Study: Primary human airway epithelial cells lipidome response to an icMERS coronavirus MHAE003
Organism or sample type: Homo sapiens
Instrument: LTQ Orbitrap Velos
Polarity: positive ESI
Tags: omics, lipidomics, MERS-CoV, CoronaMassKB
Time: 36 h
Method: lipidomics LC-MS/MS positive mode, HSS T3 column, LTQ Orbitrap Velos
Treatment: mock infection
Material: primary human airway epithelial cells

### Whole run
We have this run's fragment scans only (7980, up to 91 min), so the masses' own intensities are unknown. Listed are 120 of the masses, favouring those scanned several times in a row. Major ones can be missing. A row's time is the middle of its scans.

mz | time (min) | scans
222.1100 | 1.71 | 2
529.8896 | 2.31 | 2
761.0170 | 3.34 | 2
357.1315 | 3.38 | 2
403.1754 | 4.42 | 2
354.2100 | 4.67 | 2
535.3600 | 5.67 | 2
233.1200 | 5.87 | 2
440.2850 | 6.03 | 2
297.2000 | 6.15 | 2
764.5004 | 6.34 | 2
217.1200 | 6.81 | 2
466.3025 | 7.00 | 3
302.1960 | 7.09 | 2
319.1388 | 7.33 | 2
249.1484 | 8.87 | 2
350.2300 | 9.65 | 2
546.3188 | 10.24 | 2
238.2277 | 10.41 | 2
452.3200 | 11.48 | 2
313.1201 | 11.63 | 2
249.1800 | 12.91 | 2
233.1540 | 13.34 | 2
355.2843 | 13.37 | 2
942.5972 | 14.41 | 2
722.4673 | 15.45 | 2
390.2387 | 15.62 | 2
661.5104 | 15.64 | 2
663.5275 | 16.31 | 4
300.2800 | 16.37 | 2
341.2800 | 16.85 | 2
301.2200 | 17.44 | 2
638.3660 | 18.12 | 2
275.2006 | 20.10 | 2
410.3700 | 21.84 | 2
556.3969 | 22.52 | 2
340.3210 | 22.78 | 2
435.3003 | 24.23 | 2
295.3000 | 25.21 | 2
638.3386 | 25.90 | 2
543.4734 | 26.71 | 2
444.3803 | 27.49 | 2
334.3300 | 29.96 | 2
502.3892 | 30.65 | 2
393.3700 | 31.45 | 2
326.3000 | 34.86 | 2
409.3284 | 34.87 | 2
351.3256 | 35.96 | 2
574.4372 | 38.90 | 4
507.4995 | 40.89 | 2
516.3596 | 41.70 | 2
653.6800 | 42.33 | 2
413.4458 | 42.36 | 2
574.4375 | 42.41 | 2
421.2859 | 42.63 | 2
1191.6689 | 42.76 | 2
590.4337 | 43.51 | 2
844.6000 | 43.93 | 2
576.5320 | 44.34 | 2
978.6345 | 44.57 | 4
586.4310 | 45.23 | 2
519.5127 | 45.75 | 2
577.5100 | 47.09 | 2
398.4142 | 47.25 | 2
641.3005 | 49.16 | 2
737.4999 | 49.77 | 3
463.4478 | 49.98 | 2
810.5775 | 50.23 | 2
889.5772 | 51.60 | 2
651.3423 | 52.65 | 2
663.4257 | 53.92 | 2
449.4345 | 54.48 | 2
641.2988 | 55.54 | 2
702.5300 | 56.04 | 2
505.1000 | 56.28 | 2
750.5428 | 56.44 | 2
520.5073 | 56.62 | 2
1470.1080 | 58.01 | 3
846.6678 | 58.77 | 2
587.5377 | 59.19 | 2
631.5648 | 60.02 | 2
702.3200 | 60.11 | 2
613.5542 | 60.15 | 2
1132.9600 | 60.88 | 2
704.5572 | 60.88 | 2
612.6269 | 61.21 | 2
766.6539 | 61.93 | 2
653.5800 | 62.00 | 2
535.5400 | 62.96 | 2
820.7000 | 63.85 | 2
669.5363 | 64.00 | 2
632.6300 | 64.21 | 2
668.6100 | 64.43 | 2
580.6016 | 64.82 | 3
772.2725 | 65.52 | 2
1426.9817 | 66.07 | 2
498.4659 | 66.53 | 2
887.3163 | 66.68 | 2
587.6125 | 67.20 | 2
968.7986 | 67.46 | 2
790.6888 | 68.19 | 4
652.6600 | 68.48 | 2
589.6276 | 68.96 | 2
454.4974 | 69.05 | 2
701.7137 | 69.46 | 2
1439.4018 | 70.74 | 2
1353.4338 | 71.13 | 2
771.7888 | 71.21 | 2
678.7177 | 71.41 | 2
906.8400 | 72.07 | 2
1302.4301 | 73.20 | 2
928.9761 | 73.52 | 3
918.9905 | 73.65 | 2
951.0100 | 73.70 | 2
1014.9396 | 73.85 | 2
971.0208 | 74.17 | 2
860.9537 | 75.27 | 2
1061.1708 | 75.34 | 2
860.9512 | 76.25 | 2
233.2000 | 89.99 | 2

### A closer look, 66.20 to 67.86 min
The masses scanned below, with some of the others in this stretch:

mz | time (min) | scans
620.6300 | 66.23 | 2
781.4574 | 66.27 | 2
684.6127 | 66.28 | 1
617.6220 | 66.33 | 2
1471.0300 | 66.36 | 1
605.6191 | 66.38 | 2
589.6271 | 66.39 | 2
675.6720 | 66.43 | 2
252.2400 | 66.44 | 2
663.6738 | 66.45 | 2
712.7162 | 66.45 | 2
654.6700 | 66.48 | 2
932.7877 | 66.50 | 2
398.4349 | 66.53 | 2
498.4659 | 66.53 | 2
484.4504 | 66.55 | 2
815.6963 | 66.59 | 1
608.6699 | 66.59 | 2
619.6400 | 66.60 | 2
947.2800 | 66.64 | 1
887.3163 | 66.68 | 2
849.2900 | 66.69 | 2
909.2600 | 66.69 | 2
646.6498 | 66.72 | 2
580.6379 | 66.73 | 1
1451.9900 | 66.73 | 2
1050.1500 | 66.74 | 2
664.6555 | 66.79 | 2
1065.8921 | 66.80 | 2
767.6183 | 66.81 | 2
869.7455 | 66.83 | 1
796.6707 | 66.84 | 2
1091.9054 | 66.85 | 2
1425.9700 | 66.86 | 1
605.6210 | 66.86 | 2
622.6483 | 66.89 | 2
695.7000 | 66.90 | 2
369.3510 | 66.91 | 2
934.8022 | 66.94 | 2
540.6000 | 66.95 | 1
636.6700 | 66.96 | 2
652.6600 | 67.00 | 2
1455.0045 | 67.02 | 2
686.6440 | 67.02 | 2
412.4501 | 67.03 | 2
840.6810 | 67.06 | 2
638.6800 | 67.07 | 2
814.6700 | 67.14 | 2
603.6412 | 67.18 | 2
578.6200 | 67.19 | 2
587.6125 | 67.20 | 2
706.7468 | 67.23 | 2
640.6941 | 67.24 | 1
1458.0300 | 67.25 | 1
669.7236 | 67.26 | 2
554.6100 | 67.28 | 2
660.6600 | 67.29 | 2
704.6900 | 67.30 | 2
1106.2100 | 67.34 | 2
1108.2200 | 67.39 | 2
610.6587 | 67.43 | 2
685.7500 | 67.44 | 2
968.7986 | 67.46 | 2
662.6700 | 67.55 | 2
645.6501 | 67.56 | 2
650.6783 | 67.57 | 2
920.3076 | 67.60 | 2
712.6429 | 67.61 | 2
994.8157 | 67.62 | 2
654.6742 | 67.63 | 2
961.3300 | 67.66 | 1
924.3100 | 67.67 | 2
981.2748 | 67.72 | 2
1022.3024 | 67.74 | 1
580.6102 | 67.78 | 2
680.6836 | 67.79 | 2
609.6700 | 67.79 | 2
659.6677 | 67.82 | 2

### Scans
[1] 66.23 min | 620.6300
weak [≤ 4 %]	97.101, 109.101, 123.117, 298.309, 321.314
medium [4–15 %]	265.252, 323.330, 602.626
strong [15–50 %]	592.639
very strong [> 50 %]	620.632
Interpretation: Likely inorganic or metal-containing ion. A better scan would help confirm this.

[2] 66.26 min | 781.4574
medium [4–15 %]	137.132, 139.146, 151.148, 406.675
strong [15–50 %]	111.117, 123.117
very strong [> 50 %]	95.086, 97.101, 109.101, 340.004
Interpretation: By mass alone: 151.148 C11H19+, 137.132 C10H17+, 123.117 C9H15+, 111.117 C8H15+, 109.101 C8H13+, 97.101 C7H13+, 95.086 C7H11+.

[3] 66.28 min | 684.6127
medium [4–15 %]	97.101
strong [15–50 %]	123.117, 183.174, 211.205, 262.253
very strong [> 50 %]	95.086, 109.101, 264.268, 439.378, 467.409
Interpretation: The ion is C41H82NO6+.
Assigned peaks: 95.086: C7H11+; 97.101: C7H13+; 109.101: C8H13+; 123.117: C9H15+; 183.174: C12H23O+; 211.205: C14H27O+; 262.253: C18H32N+; 264.268: C18H34N+; 439.378: C27H51O4+; 467.409: C29H55O4+

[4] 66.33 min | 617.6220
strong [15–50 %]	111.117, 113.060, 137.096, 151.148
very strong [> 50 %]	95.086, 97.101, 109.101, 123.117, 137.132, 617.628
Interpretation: Ranked ion formulas (unconfirmed): C42H81O2+, score 0.71. Assuming C42H81O2+: assigned ions: 151.148 C11H19+, 137.132 C10H17+, 137.096 C9H13O+, 123.117 C9H15+, 113.060 C6H9O2+, 111.117 C8H15+, 109.101 C8H13+, 97.101 C7H13+, 95.086 C7H11+.

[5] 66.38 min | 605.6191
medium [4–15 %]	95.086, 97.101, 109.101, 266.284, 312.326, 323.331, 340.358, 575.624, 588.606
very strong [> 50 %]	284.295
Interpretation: Ion formula probably C41H81O2+. A better scan would help confirm this. Some main peaks are unassigned, so the spectrum may be mixed.

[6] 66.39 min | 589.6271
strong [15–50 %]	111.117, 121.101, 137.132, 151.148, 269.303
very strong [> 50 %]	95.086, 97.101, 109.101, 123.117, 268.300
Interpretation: By mass alone: 151.148 C11H19+, 137.132 C10H17+, 123.117 C9H15+, 121.101 C9H13+, 111.117 C8H15+, 109.101 C8H13+, 97.101 C7H13+, 95.086 C7H11+.

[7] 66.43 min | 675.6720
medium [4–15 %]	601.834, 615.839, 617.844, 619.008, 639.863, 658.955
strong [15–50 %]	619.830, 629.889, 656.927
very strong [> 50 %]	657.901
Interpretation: Likely inorganic or metal-containing ion.

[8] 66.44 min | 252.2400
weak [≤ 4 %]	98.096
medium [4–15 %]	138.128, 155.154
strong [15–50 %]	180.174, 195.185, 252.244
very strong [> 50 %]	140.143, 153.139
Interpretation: Likely formula C15H29N3 ([M+H]+, ion C15H30N3+).
Assigned peaks: 138.128: C9H16N+; 140.143: C9H18N+; 153.139: C9H17N2+ (C6H13N lost); 155.154: C9H19N2+ (C6H11N lost); 180.174: C12H22N+ (C3H8N2 lost); 195.185: C12H23N2+ (C3H7N lost); 252.244: precursor

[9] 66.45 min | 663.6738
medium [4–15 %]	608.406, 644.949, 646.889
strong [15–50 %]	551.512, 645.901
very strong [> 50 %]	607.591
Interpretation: Likely inorganic or metal-containing ion.

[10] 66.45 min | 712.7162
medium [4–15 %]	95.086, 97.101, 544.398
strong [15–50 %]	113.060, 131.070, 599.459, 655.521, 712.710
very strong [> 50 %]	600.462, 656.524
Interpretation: By mass alone: 97.101 C7H13+, 95.086 C7H11+.

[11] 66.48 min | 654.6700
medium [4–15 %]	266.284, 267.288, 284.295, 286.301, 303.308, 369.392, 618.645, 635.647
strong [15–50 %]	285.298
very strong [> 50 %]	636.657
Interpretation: Likely inorganic or metal-containing ion. A better scan would help confirm this.

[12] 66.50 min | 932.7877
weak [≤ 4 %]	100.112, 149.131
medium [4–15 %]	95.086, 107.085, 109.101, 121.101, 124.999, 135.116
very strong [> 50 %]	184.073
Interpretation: By mass alone: 109.101 C8H13+, 95.086 C7H11+.

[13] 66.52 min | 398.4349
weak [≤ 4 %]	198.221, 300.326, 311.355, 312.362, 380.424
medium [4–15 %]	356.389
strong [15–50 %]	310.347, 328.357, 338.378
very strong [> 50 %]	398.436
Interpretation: Likely formula C26H55NO ([M+H]+, ion C26H56NO+).
Assigned peaks: 310.347: C21H44N+ (C5H12O lost); 312.362: C21H46N+ (C5H10O lost); 328.357: C21H46NO+ (C5H10 lost); 338.378: C23H48N+ (C3H8O lost); 356.389: C23H50NO+ (C3H6 lost); 398.436: precursor
Candidates for C26H55NO [M+H]+, with the chance of each: N,N-dibutyloctadecan-1-amine oxide, CCCCCCCCCCCCCCCCCC[N+]([O-])(CCCC)CCCC: 0.07; N,N-di(propan-2-yl)icosan-1-amine oxide, CCCCCCCCCCCCCCCCCCCC[N+]([O-])(C(C)C)C(C)C: 0.04; none of these: 0.89

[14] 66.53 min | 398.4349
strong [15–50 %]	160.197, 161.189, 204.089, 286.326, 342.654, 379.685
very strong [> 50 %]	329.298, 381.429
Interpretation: The ion is C26H56NO+. A better scan would help confirm this. Some main peaks are unassigned, so the spectrum may be mixed.

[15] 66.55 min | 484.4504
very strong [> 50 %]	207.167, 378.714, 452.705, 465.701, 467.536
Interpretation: Ion formula probably C33H58NO+. A better scan would help confirm this.

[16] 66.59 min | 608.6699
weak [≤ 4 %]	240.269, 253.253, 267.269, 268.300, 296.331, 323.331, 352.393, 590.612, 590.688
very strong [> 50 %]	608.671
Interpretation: Ion formula probably C41H86NO+.
Assigned peaks: 240.269: C16H34N+; 253.253: C17H33O+; 267.269: C18H35O+; 268.300: C18H38N+; 296.331: C20H42N+; 323.331: C22H43O+; 352.393: C24H50N+; 608.671: precursor

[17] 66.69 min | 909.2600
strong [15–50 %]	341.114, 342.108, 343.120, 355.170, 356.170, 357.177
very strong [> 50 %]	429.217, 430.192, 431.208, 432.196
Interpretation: Likely siloxane background ion. A better scan would help confirm this.

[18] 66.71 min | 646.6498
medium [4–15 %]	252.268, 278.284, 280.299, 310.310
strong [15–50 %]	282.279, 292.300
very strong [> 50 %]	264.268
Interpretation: Cer 43:1;O2, C43H85NO3, [M+H-H2O]+; ceramide by its class-specific fragments.
Assigned peaks: 252.268: C17H34N+; 264.268: C18H34N+; 278.284: C19H36N+; 280.299: C19H38N+; 282.279: C18H36NO+; 292.300: C20H38N+; 310.310: C20H40NO+

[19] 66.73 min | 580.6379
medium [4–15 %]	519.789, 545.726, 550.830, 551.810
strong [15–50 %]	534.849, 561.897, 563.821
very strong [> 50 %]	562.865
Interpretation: The ion is C39H82NO+. A better scan would help confirm this.

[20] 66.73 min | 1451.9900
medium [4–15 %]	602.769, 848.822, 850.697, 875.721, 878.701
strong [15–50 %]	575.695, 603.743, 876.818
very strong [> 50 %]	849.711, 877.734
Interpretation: Ion formula probably C79H146NaO17P2+. A better scan would help confirm this. Some main peaks are unassigned, so the spectrum may be mixed.

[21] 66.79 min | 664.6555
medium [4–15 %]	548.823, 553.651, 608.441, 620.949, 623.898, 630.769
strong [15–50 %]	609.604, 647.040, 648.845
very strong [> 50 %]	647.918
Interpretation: Likely inorganic or metal-containing ion.

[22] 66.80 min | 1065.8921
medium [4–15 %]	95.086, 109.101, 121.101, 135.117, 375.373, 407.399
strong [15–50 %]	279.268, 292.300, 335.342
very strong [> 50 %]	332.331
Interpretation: By mass alone: 135.117 C10H15+, 121.101 C9H13+, 109.101 C8H13+, 95.086 C7H11+.

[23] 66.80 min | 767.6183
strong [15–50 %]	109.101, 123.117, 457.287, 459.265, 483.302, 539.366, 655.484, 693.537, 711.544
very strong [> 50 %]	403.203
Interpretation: By mass alone: 123.117 C9H15+, 109.101 C8H13+.

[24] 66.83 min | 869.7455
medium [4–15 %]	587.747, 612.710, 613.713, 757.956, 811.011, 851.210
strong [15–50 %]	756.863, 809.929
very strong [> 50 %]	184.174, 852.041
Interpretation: Ion formula probably C51H102N2O6P+. A better scan would help confirm this. Some main peaks are unassigned, so the spectrum may be mixed.

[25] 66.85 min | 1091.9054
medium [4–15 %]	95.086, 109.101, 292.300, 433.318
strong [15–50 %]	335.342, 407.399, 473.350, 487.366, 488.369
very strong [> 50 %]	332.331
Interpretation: By mass alone: 109.101 C8H13+, 95.086 C7H11+.

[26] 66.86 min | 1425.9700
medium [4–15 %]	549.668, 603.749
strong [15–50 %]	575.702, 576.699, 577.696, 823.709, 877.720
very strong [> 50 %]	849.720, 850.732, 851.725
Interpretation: Ion formula probably C77H144NaO17P2+. A better scan would help confirm this. Some main peaks are unassigned, so the spectrum may be mixed.

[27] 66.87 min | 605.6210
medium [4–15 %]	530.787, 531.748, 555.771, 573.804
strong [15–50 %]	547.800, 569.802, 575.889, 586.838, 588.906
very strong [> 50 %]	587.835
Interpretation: Likely inorganic or metal-containing ion.

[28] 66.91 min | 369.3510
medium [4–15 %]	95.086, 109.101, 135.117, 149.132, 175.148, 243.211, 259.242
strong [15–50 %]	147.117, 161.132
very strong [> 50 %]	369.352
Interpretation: The ion is C27H45+.
Assigned peaks: 95.086: C7H11+; 109.101: C8H13+; 135.117: C10H15+; 147.117: C11H15+; 149.132: C11H17+; 161.132: C12H17+; 175.148: C13H19+; 243.211: C18H27+; 259.242: C19H31+; 369.352: precursor

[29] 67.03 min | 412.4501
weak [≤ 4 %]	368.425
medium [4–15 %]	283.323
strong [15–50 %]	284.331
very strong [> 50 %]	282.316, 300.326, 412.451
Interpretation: Likely formula C27H58NO ([M]+, ion C27H58NO+).
Assigned peaks: 282.316: C19H40N+; 284.331: C19H42N+; 300.326: C19H42NO+; 412.451: precursor

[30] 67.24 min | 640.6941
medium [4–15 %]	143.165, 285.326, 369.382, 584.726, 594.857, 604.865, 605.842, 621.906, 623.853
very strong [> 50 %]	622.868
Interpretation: Likely inorganic or metal-containing ion.

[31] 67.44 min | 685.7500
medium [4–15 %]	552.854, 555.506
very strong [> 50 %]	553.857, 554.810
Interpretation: Likely inorganic or metal-containing ion.

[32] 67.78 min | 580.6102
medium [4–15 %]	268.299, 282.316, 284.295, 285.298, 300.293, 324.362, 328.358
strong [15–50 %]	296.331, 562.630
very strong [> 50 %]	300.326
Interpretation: Likely inorganic or metal-containing ion. A better scan would help confirm this.

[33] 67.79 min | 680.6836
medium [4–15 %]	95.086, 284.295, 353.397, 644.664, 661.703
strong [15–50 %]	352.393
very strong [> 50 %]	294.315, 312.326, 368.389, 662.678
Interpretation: Neutral losses: 2 H2O to 644.664. By mass alone: 95.086 C7H11+.

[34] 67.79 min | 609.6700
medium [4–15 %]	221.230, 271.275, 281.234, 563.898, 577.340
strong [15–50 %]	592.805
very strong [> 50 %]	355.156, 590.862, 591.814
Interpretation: Likely inorganic or metal-containing ion.

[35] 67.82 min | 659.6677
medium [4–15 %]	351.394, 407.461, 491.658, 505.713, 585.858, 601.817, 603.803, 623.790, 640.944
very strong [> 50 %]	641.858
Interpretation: Likely inorganic or metal-containing ion.

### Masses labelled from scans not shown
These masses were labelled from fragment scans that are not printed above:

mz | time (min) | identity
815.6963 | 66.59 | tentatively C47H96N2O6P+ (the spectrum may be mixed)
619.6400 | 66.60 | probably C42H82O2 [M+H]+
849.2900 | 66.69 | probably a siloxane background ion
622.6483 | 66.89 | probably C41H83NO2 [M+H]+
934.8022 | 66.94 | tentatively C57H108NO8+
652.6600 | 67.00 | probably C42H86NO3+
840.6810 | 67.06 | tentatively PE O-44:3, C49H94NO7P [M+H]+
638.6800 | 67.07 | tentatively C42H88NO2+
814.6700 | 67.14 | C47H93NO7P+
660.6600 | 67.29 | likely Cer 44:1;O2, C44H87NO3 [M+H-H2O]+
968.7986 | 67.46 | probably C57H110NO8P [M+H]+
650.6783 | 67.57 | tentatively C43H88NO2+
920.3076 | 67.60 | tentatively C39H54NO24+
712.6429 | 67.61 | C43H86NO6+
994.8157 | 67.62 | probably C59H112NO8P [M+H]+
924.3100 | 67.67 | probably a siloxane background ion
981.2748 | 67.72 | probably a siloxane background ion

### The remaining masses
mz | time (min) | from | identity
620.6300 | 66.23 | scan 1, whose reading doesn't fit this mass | unknown
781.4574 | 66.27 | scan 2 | unknown
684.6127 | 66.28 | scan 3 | C41H82NO6+
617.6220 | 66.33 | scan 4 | unknown
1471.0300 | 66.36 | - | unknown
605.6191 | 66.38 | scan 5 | tentatively C41H81O2+ (the spectrum may be mixed)
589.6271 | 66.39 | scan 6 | unknown
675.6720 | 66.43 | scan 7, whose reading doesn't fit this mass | unknown
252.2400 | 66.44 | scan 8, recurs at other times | probably C15H29N3 [M+H]+ (perhaps background, or a peak's tail)
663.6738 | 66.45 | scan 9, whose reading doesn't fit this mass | unknown
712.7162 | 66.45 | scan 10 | unknown
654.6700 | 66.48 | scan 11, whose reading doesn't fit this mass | unknown
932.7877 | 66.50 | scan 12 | unknown
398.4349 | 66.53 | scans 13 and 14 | probably C26H55NO [M+H]+
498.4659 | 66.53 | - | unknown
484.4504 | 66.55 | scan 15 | tentatively C33H58NO+
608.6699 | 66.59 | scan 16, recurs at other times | tentatively C41H86NO+ (perhaps background, or a peak's tail)
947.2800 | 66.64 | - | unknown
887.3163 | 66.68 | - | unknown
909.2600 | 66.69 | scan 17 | probably a siloxane background ion
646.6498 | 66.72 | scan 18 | Cer 43:1;O2, C43H85NO3 [M+H-H2O]+
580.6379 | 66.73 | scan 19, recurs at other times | probably C39H82NO+ (perhaps background, or a peak's tail)
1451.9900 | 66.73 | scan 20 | tentatively C79H146NaO17P2+ (the spectrum may be mixed)
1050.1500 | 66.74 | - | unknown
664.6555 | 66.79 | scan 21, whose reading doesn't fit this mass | unknown
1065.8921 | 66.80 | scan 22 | unknown
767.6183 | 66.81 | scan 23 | unknown
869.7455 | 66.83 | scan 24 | tentatively C51H102N2O6P+ (the spectrum may be mixed)
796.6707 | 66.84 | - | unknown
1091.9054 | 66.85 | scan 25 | unknown
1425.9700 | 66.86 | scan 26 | tentatively C77H144NaO17P2+ (the spectrum may be mixed)
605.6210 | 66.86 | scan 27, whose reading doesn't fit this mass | unknown
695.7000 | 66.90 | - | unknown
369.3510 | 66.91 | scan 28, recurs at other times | C27H45+ (perhaps background, or a peak's tail)
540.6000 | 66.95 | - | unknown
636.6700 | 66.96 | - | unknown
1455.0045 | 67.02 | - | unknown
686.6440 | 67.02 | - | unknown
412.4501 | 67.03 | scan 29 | probably C27H58NO [M]+
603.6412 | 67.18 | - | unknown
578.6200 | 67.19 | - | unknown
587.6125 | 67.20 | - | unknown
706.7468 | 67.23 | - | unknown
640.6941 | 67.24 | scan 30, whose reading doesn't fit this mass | unknown
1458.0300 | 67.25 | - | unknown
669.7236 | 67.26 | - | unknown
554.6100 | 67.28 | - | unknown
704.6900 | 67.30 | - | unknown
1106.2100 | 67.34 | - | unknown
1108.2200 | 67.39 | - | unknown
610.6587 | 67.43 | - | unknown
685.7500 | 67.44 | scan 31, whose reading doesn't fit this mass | unknown
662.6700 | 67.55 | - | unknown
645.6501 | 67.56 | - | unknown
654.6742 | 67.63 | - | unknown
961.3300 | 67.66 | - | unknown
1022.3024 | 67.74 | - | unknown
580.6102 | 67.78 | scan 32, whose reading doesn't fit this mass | unknown
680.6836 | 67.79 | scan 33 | unknown
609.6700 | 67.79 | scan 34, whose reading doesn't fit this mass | unknown
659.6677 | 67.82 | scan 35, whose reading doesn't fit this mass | unknown